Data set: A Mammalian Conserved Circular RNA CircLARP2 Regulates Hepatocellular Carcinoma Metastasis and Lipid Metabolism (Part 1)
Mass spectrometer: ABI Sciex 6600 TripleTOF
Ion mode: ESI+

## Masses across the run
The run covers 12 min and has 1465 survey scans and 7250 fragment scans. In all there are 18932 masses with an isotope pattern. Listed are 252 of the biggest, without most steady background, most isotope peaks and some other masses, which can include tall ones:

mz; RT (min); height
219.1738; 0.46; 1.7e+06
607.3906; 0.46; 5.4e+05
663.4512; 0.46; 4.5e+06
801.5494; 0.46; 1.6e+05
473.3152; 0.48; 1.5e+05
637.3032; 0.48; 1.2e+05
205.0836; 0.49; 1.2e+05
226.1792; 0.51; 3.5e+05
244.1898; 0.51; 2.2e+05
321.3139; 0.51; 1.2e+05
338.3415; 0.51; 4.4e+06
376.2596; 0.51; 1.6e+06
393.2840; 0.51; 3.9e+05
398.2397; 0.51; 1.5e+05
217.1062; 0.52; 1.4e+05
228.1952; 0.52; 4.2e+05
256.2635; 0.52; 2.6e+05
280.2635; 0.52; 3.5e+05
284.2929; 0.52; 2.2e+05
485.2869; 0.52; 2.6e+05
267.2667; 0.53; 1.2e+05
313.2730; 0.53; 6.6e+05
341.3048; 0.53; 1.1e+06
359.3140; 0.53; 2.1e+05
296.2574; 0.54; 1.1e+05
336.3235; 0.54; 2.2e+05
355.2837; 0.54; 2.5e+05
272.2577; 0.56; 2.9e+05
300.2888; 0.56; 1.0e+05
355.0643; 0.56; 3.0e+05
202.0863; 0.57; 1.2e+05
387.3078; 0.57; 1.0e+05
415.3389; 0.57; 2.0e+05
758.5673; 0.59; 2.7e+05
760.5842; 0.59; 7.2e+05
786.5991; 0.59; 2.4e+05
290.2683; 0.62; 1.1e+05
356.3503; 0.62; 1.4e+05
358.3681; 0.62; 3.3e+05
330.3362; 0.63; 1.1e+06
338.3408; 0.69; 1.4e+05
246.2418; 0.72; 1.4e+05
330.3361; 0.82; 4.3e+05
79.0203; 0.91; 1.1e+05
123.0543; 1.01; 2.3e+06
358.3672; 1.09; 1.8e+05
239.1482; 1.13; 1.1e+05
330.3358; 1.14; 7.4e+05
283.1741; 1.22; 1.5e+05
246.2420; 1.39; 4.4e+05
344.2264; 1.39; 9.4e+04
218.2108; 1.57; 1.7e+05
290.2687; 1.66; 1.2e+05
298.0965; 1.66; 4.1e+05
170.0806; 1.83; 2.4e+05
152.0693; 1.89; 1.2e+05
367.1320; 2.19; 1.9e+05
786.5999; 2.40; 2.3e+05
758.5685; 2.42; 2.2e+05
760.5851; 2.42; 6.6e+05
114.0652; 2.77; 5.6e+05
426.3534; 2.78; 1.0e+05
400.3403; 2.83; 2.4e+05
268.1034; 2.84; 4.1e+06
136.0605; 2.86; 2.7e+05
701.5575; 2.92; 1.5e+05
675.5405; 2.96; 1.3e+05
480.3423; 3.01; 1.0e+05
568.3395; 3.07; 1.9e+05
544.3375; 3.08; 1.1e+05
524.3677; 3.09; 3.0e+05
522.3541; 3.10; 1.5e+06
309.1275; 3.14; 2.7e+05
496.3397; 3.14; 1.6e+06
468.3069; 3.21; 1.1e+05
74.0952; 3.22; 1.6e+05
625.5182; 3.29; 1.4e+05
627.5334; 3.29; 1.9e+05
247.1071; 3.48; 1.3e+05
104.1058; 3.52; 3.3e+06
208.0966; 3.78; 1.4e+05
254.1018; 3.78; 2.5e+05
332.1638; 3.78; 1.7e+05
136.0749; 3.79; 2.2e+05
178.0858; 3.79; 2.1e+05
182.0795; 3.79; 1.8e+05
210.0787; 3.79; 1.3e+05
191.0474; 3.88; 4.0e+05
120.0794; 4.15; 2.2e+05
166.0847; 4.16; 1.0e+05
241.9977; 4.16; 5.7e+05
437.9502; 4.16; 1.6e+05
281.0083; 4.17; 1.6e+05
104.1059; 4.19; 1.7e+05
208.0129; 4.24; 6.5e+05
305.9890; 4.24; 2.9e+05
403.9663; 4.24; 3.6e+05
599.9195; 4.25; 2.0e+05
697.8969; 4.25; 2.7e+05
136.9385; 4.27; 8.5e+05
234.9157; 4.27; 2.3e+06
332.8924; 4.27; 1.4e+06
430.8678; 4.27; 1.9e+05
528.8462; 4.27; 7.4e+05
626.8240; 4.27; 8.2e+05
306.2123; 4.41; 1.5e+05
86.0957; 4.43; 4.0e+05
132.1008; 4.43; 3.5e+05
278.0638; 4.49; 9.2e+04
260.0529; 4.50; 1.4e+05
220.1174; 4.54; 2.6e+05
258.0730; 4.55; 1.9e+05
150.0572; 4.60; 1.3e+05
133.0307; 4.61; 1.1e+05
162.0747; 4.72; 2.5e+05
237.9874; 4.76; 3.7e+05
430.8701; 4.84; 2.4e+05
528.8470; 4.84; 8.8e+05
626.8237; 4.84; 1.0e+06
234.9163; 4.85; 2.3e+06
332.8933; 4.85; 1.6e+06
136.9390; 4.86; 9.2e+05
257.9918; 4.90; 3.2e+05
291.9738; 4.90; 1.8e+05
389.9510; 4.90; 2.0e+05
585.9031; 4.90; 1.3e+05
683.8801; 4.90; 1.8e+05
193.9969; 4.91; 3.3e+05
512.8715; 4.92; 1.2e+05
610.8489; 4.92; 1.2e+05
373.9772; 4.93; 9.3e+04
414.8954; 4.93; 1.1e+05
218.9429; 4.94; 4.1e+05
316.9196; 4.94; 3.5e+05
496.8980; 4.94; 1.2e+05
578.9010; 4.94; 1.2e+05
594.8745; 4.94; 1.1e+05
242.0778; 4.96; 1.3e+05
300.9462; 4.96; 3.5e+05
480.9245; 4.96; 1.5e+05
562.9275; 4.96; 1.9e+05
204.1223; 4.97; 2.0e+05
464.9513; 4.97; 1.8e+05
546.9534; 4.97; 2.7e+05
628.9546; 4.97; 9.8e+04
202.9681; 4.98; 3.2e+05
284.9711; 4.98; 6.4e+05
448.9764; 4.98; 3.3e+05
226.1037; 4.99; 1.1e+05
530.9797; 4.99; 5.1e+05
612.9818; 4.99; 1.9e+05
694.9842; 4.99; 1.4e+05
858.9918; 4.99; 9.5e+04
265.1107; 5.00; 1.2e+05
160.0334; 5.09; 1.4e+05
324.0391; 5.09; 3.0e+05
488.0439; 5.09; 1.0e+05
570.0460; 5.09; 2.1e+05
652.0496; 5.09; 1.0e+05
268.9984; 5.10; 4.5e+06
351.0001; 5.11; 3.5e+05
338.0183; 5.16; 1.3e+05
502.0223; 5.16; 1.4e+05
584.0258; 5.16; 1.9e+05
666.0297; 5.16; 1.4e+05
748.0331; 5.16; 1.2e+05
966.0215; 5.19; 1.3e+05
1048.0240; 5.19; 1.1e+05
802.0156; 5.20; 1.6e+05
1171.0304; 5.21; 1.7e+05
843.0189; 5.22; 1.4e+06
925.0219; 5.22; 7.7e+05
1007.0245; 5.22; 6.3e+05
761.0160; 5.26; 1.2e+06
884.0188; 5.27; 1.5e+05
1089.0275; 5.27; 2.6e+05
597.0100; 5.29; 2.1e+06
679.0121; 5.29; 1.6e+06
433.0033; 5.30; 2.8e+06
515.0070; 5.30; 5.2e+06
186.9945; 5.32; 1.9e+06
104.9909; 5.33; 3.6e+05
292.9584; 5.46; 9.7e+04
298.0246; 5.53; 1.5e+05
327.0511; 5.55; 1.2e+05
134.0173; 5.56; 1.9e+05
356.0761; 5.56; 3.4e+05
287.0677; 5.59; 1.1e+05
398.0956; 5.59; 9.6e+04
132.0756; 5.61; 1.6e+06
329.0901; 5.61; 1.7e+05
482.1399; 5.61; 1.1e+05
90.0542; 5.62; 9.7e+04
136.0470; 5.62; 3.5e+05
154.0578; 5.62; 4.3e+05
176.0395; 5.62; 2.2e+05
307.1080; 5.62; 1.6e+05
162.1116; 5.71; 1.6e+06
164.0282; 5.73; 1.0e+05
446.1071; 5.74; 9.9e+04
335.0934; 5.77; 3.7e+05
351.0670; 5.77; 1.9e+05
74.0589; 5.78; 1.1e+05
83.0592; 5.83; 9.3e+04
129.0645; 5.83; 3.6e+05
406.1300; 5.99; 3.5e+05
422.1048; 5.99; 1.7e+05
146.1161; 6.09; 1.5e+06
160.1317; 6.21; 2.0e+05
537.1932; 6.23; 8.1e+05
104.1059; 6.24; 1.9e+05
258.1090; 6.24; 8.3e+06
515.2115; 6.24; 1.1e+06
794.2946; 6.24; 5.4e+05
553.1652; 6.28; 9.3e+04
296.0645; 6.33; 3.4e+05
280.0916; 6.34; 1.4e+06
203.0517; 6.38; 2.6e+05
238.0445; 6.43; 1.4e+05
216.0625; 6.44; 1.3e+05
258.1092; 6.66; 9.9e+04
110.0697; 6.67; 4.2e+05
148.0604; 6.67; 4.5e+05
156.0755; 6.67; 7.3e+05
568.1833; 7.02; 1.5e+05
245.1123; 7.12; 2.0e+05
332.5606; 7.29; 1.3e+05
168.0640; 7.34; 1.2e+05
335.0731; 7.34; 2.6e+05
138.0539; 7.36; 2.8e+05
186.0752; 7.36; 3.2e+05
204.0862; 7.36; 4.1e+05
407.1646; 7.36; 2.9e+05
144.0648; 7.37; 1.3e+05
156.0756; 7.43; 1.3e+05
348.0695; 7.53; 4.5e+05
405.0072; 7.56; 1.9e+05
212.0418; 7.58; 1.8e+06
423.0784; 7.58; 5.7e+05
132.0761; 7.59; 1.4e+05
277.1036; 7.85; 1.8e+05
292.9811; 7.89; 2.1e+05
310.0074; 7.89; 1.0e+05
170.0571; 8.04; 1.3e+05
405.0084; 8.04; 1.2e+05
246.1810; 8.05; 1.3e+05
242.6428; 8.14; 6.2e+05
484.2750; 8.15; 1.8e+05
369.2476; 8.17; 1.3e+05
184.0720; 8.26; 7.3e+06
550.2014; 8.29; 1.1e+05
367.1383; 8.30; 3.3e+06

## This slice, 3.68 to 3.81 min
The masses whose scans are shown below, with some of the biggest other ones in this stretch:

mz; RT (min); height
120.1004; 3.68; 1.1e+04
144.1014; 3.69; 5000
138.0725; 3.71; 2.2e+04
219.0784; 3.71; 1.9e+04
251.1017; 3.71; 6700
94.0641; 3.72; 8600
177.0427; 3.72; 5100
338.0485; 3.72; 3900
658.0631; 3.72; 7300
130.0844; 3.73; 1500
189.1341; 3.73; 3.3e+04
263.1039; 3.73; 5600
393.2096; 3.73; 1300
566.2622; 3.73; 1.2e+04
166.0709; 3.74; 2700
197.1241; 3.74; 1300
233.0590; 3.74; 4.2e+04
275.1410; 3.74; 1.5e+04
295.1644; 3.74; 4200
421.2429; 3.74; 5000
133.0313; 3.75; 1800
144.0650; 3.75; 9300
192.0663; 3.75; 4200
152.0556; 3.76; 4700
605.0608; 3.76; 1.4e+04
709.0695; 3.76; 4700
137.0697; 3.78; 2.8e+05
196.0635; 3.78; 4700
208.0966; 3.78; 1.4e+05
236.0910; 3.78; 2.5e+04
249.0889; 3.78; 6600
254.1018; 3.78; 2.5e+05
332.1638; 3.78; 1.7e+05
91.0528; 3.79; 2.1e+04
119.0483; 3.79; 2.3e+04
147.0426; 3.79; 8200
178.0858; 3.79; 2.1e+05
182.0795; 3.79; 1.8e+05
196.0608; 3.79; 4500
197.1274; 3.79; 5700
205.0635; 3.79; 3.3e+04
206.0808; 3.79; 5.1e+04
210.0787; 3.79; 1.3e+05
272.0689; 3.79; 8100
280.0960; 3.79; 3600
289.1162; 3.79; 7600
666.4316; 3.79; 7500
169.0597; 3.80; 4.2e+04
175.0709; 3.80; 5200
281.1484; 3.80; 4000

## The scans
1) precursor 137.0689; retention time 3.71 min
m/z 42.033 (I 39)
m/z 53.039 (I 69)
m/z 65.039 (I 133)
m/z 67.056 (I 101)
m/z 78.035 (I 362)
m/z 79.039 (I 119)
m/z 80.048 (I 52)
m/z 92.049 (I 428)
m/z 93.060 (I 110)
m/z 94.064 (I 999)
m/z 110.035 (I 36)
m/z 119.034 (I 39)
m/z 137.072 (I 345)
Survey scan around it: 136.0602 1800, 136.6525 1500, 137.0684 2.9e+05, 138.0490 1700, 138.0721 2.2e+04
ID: Ion formula C7H9N2O+; adduct and structure open.
Annotated peaks: 53.039 = C4H5+ (loss of C3H4N2O); 65.039 = C5H5+ (loss of C2H4N2O); 80.048 = C5H6N+ (loss of C2H3NO); 92.049 = C6H6N+ (loss of CH3NO); 94.064 = C6H8N+ (loss of HNCO)

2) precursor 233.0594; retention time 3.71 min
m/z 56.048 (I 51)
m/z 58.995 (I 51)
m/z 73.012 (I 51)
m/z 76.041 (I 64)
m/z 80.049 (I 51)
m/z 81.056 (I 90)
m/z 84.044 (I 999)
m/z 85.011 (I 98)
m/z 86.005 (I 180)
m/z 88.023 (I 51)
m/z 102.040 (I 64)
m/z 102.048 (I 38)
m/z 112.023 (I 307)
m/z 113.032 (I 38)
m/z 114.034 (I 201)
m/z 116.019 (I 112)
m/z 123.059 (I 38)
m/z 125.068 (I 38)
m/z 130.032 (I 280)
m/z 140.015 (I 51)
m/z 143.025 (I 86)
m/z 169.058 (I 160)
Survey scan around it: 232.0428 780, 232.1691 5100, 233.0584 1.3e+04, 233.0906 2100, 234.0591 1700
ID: Ion formula C8H13N2O4S+; adduct and structure open.
Annotated peaks: 58.995 = C2H3S+; 73.012 = C3H5S+; 80.049 = C5H6N+; 84.044 = C4H6NO+; 85.011 = C4H5S+; 86.005 = C3H4NS+; 130.032 = C5H8NOS+; 140.015 = C6H6NOS+ (loss of C2H7NO3)

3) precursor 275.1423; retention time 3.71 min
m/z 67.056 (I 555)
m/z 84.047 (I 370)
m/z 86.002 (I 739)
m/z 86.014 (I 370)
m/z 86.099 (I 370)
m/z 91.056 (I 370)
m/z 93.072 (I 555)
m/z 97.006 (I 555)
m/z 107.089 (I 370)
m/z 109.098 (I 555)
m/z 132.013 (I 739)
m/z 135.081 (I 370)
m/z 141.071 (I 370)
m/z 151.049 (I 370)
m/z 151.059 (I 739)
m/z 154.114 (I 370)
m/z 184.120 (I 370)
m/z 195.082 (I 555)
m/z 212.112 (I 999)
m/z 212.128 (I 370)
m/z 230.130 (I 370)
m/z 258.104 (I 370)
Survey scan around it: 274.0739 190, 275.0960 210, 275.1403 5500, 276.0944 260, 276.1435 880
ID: Ion formula C12H23N2O3S+; adduct and structure open. A better scan would help confirm this.

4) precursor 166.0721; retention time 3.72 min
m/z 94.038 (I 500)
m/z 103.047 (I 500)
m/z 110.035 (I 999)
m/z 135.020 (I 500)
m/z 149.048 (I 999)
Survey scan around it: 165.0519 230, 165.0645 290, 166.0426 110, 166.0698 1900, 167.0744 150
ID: C6H8N5O+; most likely C6H7N5O as [M+H]+. No structure assigned.
Annotated peaks: 94.038 = C4H4N3+ (loss of C2H4N2O); 110.035 = C4H4N3O+ (loss of C2H4N2)

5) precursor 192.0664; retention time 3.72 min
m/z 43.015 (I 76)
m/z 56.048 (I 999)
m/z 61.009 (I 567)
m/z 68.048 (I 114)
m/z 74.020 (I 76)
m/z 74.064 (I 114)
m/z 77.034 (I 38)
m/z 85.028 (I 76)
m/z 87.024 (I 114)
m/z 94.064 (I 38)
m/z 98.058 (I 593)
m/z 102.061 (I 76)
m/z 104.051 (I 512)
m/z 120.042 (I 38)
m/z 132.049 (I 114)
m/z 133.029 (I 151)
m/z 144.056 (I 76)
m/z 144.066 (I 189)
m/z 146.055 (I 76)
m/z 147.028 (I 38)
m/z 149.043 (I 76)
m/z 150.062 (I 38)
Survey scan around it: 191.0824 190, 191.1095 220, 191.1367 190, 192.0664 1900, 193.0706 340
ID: Tentative composition C10H10NO3+. The call may need more than this one scan. Much of the strong signal is not assigned to this ion.

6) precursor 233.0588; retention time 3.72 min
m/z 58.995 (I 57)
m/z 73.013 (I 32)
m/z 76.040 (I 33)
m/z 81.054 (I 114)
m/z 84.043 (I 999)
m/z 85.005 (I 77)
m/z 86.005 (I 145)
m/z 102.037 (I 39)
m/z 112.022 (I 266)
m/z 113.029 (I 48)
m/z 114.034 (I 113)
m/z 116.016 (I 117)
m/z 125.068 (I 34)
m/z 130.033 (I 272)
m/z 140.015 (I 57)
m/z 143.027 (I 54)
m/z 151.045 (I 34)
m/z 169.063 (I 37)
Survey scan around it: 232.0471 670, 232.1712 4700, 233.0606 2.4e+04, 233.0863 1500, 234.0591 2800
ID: Ion formula C8H13N2O4S+; adduct and structure open.
Annotated peaks: 58.995 = C2H3S+; 84.043 = C4H6NO+; 86.005 = C3H4NS+; 112.022 = C5H6NS+; 116.016 = C4H6NOS+; 130.033 = C5H8NOS+; 140.015 = C6H6NOS+ (loss of C2H7NO3); 143.027 = C5H7N2OS+ (loss of C3H6O3)

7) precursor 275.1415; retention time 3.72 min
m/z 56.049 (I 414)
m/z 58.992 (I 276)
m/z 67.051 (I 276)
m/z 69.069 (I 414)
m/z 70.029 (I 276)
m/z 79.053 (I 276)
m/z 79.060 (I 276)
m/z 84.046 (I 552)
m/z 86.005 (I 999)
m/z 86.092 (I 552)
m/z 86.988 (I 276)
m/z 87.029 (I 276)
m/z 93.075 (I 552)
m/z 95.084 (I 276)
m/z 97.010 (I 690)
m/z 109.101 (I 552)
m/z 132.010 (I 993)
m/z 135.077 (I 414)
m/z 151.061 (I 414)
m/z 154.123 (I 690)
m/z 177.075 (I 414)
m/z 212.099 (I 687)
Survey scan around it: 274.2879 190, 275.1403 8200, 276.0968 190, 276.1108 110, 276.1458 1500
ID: C12H23N2O3S+; most likely C12H22N2O3S as [M+H]+. No structure assigned. Class: Carboxylic acids and derivatives. A better scan would help confirm this.
Structure candidates for C12H22N2O3S [M+H]+, most likely first: NC(=O)CCCCCCCC1NC(C(=O)O)CS1 (in silico), p=11%; something else, p=89%
Annotated peaks: 56.049 = C3H6N+; 69.069 = C5H9+; 70.029 = C3H4NO+; 79.053 = C6H7+; 84.046 = C4H6NO+; 86.005 = C3H4NS+; 97.010 = C5H5S+; 109.101 = C8H13+; 132.010 = C4H6NO2S+; 135.077 = C4H11N2O3+; 154.123 = C9H16NO+; 177.075 = C11H13S+

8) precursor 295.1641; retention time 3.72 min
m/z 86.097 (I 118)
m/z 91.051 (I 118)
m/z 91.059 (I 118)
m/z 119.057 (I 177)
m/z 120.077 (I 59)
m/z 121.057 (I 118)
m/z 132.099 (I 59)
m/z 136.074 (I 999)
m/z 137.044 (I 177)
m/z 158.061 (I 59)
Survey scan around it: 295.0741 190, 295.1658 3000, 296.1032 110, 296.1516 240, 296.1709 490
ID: C15H23N2O4+; most likely C15H22N2O4 as [M+H]+. No structure assigned.
Annotated peaks: 86.097 = C5H12N+; 91.051 = C2H7N2O2+; 158.061 = C10H8NO+

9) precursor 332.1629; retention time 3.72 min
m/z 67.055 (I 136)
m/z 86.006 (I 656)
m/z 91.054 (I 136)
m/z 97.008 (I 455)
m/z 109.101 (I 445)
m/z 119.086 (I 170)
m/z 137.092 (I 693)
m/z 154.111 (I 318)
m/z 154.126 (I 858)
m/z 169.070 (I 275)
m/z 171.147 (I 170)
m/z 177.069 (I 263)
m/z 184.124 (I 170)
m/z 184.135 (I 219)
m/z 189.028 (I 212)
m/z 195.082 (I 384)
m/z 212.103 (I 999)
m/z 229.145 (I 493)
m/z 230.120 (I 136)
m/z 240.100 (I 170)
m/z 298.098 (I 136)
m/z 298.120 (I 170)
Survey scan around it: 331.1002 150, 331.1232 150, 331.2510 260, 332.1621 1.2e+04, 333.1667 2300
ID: Low-mass fragments fit 119.086 C9H11+, 67.055 C5H7+.

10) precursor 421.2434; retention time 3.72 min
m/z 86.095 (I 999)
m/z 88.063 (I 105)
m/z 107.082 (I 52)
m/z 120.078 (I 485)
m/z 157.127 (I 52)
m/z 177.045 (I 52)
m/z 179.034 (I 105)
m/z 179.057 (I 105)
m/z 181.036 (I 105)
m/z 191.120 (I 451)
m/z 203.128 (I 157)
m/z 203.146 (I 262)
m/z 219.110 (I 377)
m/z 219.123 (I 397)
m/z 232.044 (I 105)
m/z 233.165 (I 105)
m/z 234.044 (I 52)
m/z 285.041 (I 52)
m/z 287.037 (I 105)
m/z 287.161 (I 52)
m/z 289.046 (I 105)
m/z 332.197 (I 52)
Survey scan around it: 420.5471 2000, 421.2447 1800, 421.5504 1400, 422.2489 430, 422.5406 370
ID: Tentative composition C21H33N4O5+. A better scan would help confirm this. Much of the strong signal is not assigned to this ion. The spectrum may be mixed.

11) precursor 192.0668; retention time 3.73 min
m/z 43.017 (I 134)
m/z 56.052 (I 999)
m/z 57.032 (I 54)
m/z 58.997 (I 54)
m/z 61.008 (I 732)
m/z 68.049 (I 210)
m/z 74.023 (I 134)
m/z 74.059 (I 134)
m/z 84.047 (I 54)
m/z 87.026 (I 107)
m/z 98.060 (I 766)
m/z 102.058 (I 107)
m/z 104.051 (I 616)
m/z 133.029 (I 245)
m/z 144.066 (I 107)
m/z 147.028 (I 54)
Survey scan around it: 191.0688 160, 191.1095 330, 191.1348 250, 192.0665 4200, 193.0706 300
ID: [M+H]+ of C7H13NO3S; best candidate, uncertain: N-acetyl-dl-methionine, CSCCC(NC(C)=O)C(=O)O. Class: Carboxylic acids and derivatives.
Structure candidates for C7H13NO3S [M+H]+, most likely first: N-acetyl-dl-methionine, CSCCC(NC(C)=O)C(=O)O, p=57%; something else, p=43%
Annotated peaks: 43.017 = C2H3O+; 57.032 = C3H5O+; 68.049 = C4H6N+; 74.023 = C2H4NO2+; 74.059 = C3H8NO+; 87.026 = C4H7S+; 98.060 = C5H8NO+ (loss of C2H6O2S); 104.051 = C4H10NS+ (loss of C3H4O3); 144.066 = C6H10NO3+ (loss of CH4S)

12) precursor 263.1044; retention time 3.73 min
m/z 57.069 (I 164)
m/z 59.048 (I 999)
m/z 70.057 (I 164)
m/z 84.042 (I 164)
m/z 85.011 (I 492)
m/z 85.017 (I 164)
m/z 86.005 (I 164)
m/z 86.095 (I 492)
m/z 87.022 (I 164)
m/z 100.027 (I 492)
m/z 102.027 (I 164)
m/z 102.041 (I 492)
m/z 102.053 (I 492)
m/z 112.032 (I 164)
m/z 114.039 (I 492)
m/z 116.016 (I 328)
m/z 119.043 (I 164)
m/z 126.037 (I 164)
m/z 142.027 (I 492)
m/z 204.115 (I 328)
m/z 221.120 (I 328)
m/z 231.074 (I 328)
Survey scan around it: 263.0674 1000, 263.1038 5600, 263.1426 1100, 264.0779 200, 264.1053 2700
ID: Low-mass fragments fit 59.048 C3H7O+, 57.069 C4H9+.

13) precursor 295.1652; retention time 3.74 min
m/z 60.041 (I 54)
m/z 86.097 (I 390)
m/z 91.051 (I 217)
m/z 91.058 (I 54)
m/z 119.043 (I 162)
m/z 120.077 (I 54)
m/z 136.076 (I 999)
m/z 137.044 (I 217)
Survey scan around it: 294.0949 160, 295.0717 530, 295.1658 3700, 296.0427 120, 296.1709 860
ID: [M+H]+ of C15H22N2O4; probably H-Tyr-Leu-OH, CC(C)CC(NC(=O)C(N)Cc1ccc(O)cc1)C(=O)O or a near isomer. A better scan would help confirm this.
Structure candidates for C15H22N2O4 [M+H]+, most likely first: H-Tyr-Leu-OH, CC(C)CC(NC(=O)C(N)Cc1ccc(O)cc1)C(=O)O, p=36%; H-Tyr-Ile-OH, CCC(C)C(NC(=O)C(N)Cc1ccc(O)cc1)C(=O)O, p=8%; something else, p=56%
Annotated peaks: 86.097 = C5H12N+; 91.051 = C2H7N2O2+; 136.076 = C8H10NO+

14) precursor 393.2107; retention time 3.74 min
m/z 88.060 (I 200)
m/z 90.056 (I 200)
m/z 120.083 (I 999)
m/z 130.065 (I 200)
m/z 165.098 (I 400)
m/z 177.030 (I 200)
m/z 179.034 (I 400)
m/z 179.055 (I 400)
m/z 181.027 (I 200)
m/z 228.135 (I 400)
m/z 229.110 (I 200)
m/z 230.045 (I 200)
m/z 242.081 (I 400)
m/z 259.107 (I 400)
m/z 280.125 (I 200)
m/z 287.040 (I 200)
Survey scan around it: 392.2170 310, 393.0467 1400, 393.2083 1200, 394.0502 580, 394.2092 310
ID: Low-mass fragments fit 130.065 C9H8N+, 90.056 C3H8NO2+. Commonly read as 130.065 (indole methylene), though other structures fit. The spectrum may be mixed.

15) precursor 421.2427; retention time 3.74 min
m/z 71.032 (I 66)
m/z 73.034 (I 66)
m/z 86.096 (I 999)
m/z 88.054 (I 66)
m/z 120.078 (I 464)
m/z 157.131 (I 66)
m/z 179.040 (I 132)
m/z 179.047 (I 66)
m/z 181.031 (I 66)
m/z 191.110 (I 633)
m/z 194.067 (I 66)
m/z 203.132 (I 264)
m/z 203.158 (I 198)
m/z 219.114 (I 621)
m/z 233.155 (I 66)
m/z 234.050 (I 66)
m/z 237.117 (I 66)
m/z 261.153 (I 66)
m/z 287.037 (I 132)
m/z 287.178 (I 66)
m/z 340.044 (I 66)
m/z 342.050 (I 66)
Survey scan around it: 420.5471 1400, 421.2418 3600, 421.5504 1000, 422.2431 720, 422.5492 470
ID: Tentative composition C21H33N4O5+. A better scan would help confirm this.
Annotated peaks: 86.096 = C5H12N+; 233.155 = C15H21O2+; 234.050 = C10H8N3O4+; 237.117 = C7H17N4O5+; 261.153 = C10H21N4O4+

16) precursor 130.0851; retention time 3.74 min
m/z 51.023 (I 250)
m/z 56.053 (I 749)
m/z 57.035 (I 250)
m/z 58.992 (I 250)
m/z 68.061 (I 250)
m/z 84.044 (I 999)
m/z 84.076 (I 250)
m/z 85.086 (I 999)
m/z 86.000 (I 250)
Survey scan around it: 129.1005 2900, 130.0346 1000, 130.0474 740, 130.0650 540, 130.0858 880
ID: Mass differences fit C2H6O to 84.044. Low-mass fragments fit 84.044 C4H6NO+. Commonly read as 84.044 (glutamate or glutamine fragment), though other structures fit. The spectrum may be mixed.

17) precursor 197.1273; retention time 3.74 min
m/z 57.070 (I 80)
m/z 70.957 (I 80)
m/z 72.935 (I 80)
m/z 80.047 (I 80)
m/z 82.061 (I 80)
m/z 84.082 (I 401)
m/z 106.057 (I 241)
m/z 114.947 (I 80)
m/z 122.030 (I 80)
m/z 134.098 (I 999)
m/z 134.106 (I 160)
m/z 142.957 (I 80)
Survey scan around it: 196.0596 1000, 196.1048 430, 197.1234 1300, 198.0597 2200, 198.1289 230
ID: Ion formula C10H17N2O2+; adduct and structure open. A better scan would help confirm this.

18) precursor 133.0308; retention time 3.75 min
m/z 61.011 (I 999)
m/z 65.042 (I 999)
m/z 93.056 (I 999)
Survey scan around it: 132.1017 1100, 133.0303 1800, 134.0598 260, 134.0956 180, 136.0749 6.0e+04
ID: Ion formula C5H9O2S+; adduct and structure open. Possibly formed in the source. Much of the strong signal is not assigned to this ion.

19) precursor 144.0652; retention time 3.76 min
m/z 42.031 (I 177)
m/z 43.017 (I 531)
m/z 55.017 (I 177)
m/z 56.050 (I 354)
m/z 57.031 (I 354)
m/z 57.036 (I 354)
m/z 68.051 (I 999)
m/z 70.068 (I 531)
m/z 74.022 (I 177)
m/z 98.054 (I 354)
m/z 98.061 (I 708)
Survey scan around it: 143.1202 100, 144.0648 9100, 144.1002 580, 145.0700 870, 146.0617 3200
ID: Tentative composition C6H10NO3+. Possibly formed in the source. Much of the strong signal is not assigned to this ion.

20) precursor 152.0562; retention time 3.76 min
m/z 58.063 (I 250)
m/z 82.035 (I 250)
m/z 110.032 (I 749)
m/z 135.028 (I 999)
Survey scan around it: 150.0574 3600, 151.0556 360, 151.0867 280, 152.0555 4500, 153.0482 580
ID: Ion formula C5H6N5O+; adduct and structure open.

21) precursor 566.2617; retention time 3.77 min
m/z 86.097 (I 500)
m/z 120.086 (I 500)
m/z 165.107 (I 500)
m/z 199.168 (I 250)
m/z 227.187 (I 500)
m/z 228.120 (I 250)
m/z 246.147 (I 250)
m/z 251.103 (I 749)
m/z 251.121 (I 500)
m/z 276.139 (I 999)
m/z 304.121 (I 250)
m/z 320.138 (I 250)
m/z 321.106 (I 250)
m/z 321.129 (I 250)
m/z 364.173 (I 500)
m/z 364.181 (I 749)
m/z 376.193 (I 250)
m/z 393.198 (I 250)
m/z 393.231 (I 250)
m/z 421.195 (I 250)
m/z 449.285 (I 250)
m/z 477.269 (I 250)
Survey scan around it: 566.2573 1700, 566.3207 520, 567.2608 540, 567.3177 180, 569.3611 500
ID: Ion C31H37FN3O6+; neutral C31H36FN3O6, RDBE 15; structure open.
Annotated peaks: 86.097 = C5H12N+; 165.107 = C11H14F+; 199.168 = C12H23O2+; 228.120 = C6H18N3O6+; 246.147 = C15H20NO2+; 321.106 = C15H17N2O6+; 321.129 = C21H18FO2+; 364.181 = C22H23FN3O+

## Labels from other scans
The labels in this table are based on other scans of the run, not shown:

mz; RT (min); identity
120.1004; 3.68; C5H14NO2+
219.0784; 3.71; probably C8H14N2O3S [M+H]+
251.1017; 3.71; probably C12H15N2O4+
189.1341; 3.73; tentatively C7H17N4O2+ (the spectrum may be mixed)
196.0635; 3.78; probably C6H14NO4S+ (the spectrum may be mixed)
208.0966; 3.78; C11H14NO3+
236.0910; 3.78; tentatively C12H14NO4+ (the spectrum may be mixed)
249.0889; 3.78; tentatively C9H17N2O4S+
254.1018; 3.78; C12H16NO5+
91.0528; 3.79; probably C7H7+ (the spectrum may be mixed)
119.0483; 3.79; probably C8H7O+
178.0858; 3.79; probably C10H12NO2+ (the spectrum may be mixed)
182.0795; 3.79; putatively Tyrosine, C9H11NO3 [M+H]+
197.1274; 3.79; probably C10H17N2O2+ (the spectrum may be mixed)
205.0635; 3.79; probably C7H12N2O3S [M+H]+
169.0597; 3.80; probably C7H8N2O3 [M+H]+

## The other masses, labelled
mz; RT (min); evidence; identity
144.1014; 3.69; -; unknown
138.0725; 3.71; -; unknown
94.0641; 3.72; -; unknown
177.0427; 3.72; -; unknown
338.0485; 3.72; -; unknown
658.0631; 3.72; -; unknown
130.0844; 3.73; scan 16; unknown
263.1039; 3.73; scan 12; unknown
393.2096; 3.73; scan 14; unknown
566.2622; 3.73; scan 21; C31H37FN3O6+
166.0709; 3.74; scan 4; probably C6H7N5O [M+H]+
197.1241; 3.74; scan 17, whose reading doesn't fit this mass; unknown
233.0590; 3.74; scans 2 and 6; C8H13N2O4S+
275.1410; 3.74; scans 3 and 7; probably C12H22N2O3S [M+H]+
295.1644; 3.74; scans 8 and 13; likely H-Tyr-Leu-OH or an isomer, C15H22N2O4 [M+H]+
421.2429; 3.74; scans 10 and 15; tentatively C21H33N4O5+ (the spectrum may be mixed)
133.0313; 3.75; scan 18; probably C5H9O2S+ (the spectrum may be mixed)
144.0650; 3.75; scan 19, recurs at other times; tentatively C6H10NO3+ (the spectrum may be mixed) (perhaps background, or a peak's tail)
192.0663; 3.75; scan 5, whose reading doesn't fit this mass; unknown
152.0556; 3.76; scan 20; probably C5H6N5O+
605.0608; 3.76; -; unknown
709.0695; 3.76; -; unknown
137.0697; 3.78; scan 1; C7H9N2O+
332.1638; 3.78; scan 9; unknown
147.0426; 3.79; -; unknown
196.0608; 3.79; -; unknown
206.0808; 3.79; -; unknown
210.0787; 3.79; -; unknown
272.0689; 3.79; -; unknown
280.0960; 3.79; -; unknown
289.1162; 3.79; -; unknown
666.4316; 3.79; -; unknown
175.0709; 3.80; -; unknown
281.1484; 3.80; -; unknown